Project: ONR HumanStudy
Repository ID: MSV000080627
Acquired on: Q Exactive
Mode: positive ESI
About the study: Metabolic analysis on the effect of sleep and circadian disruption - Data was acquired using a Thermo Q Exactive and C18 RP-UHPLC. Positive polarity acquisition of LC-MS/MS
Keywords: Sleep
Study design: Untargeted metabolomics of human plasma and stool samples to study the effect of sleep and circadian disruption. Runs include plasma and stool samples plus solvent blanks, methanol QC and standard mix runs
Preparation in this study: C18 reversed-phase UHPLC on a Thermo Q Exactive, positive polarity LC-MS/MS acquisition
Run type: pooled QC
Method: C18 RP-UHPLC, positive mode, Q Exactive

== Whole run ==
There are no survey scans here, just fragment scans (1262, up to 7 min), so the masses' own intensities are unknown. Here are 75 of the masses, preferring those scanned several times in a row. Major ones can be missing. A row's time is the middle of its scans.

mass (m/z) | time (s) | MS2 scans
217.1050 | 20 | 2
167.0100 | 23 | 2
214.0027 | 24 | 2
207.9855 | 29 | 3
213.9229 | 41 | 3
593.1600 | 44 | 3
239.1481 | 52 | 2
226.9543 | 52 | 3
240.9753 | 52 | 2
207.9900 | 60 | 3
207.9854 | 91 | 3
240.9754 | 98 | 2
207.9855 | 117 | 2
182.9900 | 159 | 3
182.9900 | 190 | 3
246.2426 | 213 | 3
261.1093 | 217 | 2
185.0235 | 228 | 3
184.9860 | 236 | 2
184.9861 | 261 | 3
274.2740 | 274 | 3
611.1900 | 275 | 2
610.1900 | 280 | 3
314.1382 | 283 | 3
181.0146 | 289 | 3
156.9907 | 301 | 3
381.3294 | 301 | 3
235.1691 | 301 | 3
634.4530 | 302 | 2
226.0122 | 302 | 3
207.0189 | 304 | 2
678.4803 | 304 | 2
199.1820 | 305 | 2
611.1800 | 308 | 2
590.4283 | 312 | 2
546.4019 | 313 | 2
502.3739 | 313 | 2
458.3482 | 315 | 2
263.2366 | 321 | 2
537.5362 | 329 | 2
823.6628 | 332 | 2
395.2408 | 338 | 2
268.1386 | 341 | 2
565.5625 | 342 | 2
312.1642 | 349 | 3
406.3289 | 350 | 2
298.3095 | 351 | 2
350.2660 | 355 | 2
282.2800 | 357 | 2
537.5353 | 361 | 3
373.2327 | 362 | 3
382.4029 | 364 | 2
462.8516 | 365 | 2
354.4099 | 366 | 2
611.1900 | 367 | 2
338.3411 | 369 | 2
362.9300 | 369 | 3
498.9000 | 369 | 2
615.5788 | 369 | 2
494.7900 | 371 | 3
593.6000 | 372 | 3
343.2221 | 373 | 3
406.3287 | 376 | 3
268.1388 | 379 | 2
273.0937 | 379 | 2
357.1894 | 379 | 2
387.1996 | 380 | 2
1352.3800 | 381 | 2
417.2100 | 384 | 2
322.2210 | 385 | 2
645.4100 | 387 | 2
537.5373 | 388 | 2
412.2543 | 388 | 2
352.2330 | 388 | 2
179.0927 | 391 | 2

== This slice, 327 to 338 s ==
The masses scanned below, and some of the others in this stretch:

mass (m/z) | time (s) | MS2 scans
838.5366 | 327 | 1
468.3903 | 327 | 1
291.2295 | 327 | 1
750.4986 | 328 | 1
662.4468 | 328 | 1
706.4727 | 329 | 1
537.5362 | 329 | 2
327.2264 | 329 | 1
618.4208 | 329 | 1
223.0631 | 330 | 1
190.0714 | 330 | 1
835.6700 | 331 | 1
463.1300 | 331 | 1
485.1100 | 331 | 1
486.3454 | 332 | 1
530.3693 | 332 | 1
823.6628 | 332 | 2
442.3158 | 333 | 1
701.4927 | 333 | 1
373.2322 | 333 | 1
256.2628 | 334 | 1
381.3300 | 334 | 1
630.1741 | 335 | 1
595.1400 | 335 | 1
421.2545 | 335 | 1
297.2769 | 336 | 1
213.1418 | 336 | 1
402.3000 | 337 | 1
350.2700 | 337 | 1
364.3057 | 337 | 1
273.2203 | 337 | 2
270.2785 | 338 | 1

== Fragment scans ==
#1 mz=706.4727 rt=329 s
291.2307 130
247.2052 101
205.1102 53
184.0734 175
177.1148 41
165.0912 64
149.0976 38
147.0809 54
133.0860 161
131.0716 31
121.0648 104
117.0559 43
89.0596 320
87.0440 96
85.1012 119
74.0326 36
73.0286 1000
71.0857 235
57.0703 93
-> Ion C36H68NO12+, likely [M+NH4]+ of C36H64O12; structure open.
Possible structures for C36H64O12 [M+NH4]+ (probability):
CCCCCCCCCc1ccc(OCCOCCOCCOCCOCCOCCOCCOCCOCCOCCOC=O)cc1 (in silico): 0.15
CCCCCCCCCc1ccc(OCCOCCOCCOCCOCCOCCOCCOCCOCCOCC(=O)OC)cc1: 0.08
CCCCCCCCCc1ccc(OCCOCCOCCOCCOCCOCCOCCOCCOCCOCCC(=O)O)cc1: 0.07
not listed: 0.70
Peak formulas, by exact mass:
m/z 291.2307 C19H31O2+
m/z 247.2052 C17H27O+
m/z 165.0912 C10H13O2+
m/z 147.0809 C10H11O+
m/z 133.0860 C6H13O3+
m/z 121.0648 C8H9O+
m/z 117.0559 C5H9O3+
m/z 89.0596 C4H9O2+
m/z 87.0440 C4H7O2+
m/z 85.1012 C6H13+
m/z 73.0286 C3H5O2+
m/z 71.0857 C5H11+
m/z 57.0703 C4H9+

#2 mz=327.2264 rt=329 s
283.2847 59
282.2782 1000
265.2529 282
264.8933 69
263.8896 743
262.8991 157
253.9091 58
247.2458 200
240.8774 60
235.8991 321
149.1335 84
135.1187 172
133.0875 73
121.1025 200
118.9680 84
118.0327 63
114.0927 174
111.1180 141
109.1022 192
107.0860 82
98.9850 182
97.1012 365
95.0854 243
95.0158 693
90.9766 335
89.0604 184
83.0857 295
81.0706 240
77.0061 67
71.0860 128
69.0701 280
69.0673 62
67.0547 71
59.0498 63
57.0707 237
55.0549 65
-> No confident formula. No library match.

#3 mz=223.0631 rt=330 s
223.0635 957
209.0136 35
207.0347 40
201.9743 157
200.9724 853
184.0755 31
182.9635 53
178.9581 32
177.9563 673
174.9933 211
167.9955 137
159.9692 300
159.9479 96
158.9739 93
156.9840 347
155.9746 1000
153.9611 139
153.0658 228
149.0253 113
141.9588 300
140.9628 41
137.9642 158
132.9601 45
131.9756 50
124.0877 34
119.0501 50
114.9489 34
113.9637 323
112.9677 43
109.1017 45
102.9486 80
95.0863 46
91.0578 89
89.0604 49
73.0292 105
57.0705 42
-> Likely inorganic or metal-containing ion.

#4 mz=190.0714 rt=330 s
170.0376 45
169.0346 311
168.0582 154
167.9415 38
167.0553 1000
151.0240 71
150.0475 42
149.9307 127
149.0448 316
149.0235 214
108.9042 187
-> Likely siloxane background ion.

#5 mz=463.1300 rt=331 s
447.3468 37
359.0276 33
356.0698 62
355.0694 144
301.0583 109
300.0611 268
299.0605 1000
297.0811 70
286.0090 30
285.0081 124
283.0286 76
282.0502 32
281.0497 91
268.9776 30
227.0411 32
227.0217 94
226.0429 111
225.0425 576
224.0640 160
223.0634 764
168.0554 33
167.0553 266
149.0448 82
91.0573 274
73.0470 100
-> Likely siloxane background ion.

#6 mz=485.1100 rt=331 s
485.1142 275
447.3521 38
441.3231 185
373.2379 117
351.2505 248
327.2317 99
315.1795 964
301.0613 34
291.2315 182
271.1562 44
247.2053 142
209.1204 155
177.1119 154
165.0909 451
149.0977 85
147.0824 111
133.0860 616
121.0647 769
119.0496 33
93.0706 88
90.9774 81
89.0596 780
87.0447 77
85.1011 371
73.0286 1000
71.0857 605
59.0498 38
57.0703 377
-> The ion is C23H21F3N2NaO3S+. Another ion of the same compound would help confirm this.
Peak formulas, by exact mass:
m/z 485.1142 C23H21F3N2NaO3S+ precursor
m/z 149.0977 C7H14FO2+
m/z 87.0447 C4H7O2+
m/z 85.1011 C6H13+
m/z 73.0286 C3H5O2+
m/z 71.0857 C5H11+
m/z 57.0703 C4H9+

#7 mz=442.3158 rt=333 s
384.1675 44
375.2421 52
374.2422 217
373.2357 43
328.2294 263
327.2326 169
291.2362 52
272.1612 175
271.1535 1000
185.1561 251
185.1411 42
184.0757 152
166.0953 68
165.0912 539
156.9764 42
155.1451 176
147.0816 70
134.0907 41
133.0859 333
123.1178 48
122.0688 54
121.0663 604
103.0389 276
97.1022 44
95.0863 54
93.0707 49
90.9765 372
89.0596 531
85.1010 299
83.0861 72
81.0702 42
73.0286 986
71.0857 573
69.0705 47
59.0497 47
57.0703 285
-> The ion is C24H44NO6+.
Peak formulas, by exact mass:
m/z 328.2294 C21H30NO2+
m/z 327.2326 C22H31O2+
m/z 271.1535 C14H23O5+
m/z 184.0757 C12H10NO+
m/z 165.0912 C10H13O2+
m/z 147.0816 C10H11O+
m/z 123.1178 C9H15+
m/z 121.0663 C8H9O+
m/z 103.0389 C4H7O3+
m/z 97.1022 C7H13+
m/z 95.0863 C7H11+
m/z 93.0707 C7H9+
m/z 85.1010 C6H13+
m/z 83.0861 C6H11+
m/z 81.0702 C6H9+
m/z 73.0286 C3H5O2+
m/z 71.0857 C5H11+
m/z 69.0705 C5H9+
m/z 59.0497 C3H7O+
m/z 57.0703 C4H9+

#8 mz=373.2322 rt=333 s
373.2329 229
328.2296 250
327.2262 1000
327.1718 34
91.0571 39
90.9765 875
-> Precursor loses CH2O2 to 327.2262. Tentative formulas, best first: C20H38O2PS+ 0.46. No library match.

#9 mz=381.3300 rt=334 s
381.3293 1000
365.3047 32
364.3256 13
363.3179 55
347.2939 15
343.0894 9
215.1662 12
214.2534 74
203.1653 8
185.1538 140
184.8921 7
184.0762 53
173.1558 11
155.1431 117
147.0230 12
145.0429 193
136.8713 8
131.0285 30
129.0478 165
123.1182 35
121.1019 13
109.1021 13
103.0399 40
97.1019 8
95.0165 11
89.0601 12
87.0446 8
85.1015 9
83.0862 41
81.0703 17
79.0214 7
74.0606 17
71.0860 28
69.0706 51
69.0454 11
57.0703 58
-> Precursor loses H2O to 363.3179. No confident formula. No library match.

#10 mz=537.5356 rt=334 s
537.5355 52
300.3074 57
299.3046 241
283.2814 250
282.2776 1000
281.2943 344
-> [M+H]+ of C34H68N2O2; a weak lead is N-[2-(hexadecanoylamino)ethyl]hexadecanamide, CCCCCCCCCCCCCCCC(=O)NCCNC(=O)CCCCCCCCCCCCCCC or something close to it. Class: Fatty Acyls.
Peak formulas, by exact mass:
m/z 537.5355 C34H69N2O2+ precursor
m/z 299.3046 C18H39N2O+
m/z 282.2776 C18H36NO+
m/z 281.2943 C18H37N2+

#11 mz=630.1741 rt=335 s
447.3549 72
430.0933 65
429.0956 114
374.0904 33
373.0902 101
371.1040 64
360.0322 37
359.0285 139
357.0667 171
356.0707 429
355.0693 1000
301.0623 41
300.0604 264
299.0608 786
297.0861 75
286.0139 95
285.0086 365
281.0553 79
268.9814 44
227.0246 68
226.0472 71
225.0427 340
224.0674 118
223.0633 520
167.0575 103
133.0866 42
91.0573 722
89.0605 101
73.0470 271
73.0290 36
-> Likely siloxane background ion.

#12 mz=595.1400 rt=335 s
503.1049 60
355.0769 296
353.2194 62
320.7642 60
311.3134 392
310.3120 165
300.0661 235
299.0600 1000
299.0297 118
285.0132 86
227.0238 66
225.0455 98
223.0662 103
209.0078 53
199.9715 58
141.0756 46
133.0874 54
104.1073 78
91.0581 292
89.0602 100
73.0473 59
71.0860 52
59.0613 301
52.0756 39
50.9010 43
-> No confident formula. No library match.

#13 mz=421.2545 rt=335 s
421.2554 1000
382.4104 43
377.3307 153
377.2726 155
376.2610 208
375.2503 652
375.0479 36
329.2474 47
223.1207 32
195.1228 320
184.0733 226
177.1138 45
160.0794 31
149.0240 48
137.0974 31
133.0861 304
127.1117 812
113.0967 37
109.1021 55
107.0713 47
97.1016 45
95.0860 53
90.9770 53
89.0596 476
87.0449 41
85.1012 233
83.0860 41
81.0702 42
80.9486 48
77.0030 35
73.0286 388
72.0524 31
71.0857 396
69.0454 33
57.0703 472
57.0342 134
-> Precursor loses CH2O2 to 375.2503. Tentative formulas, best first: C19H37N2O8+ 0.41; C24H37O6+ 0.32. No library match.

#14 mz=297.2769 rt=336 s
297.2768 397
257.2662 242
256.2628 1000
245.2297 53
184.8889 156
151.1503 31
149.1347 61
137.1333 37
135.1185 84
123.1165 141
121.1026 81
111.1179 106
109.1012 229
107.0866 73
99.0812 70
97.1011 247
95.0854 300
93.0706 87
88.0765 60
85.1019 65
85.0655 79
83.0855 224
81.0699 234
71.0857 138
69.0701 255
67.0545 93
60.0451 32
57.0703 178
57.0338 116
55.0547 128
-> Ion C19H37O2+, likely [M+H]+ of C19H36O2; structure open.
Peak formulas, by exact mass:
m/z 297.2768 C19H37O2+ precursor
m/z 123.1165 C9H15+
m/z 121.1026 C9H13+
m/z 111.1179 C8H15+
m/z 109.1012 C8H13+
m/z 107.0866 C8H11+
m/z 99.0812 C6H11O+
m/z 97.1011 C7H13+
m/z 95.0854 C7H11+
m/z 93.0706 C7H9+
m/z 85.1019 C6H13+
m/z 85.0655 C5H9O+
m/z 83.0855 C6H11+
m/z 81.0699 C6H9+
m/z 71.0857 C5H11+
m/z 69.0701 C5H9+
m/z 67.0545 C5H7+
m/z 57.0703 C4H9+
m/z 57.0338 C3H5O+
m/z 55.0547 C4H7+

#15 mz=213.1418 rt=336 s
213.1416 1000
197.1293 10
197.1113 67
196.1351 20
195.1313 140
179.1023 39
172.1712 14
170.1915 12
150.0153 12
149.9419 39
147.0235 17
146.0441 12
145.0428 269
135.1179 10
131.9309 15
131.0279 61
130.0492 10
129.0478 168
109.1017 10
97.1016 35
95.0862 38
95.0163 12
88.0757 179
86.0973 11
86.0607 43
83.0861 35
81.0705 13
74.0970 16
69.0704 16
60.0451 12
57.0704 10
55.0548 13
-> Precursor loses H2O to 195.1313. No confident formula. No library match.

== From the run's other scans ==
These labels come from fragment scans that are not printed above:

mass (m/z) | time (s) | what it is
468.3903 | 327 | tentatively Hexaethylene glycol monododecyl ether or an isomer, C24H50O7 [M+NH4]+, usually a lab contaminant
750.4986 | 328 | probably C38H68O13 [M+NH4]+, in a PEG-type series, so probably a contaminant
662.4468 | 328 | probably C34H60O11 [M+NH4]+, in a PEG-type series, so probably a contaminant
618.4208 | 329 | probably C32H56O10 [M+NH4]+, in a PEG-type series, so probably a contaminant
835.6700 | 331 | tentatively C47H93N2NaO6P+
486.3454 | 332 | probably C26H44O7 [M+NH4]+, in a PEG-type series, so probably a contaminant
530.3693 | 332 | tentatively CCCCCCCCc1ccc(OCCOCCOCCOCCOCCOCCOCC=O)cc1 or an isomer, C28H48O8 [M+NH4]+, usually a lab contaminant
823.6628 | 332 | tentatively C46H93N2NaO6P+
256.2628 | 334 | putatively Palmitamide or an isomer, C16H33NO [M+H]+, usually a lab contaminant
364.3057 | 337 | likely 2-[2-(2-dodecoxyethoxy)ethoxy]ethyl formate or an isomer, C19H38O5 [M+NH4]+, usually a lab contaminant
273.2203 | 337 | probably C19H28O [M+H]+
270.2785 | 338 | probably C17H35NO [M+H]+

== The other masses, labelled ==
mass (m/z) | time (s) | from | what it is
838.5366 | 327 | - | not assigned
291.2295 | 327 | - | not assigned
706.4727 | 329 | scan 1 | probably C36H64O12 [M+NH4]+, in a PEG-type series, so probably a contaminant
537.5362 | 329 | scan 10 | tentatively N-[2-(hexadecanoylamino)ethyl]hexadecanamide or an isomer, C34H68N2O2 [M+H]+, usually a lab contaminant
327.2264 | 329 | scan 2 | not assigned
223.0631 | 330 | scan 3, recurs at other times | probably an inorganic or metal-containing ion (perhaps background, or a peak's tail)
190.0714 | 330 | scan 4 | probably a siloxane background ion
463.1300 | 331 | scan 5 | probably a siloxane background ion
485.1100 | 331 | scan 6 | probably C23H21F3N2NaO3S+
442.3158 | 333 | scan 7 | C24H44NO6+, in a PEG-type series, so probably a contaminant
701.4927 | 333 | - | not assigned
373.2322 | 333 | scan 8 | not assigned
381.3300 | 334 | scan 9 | not assigned
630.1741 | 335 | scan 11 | probably a siloxane background ion
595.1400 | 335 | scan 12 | not assigned
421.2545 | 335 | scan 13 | not assigned
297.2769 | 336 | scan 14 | probably C19H36O2 [M+H]+
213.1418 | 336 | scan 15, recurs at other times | not assigned (perhaps background, or a peak's tail)
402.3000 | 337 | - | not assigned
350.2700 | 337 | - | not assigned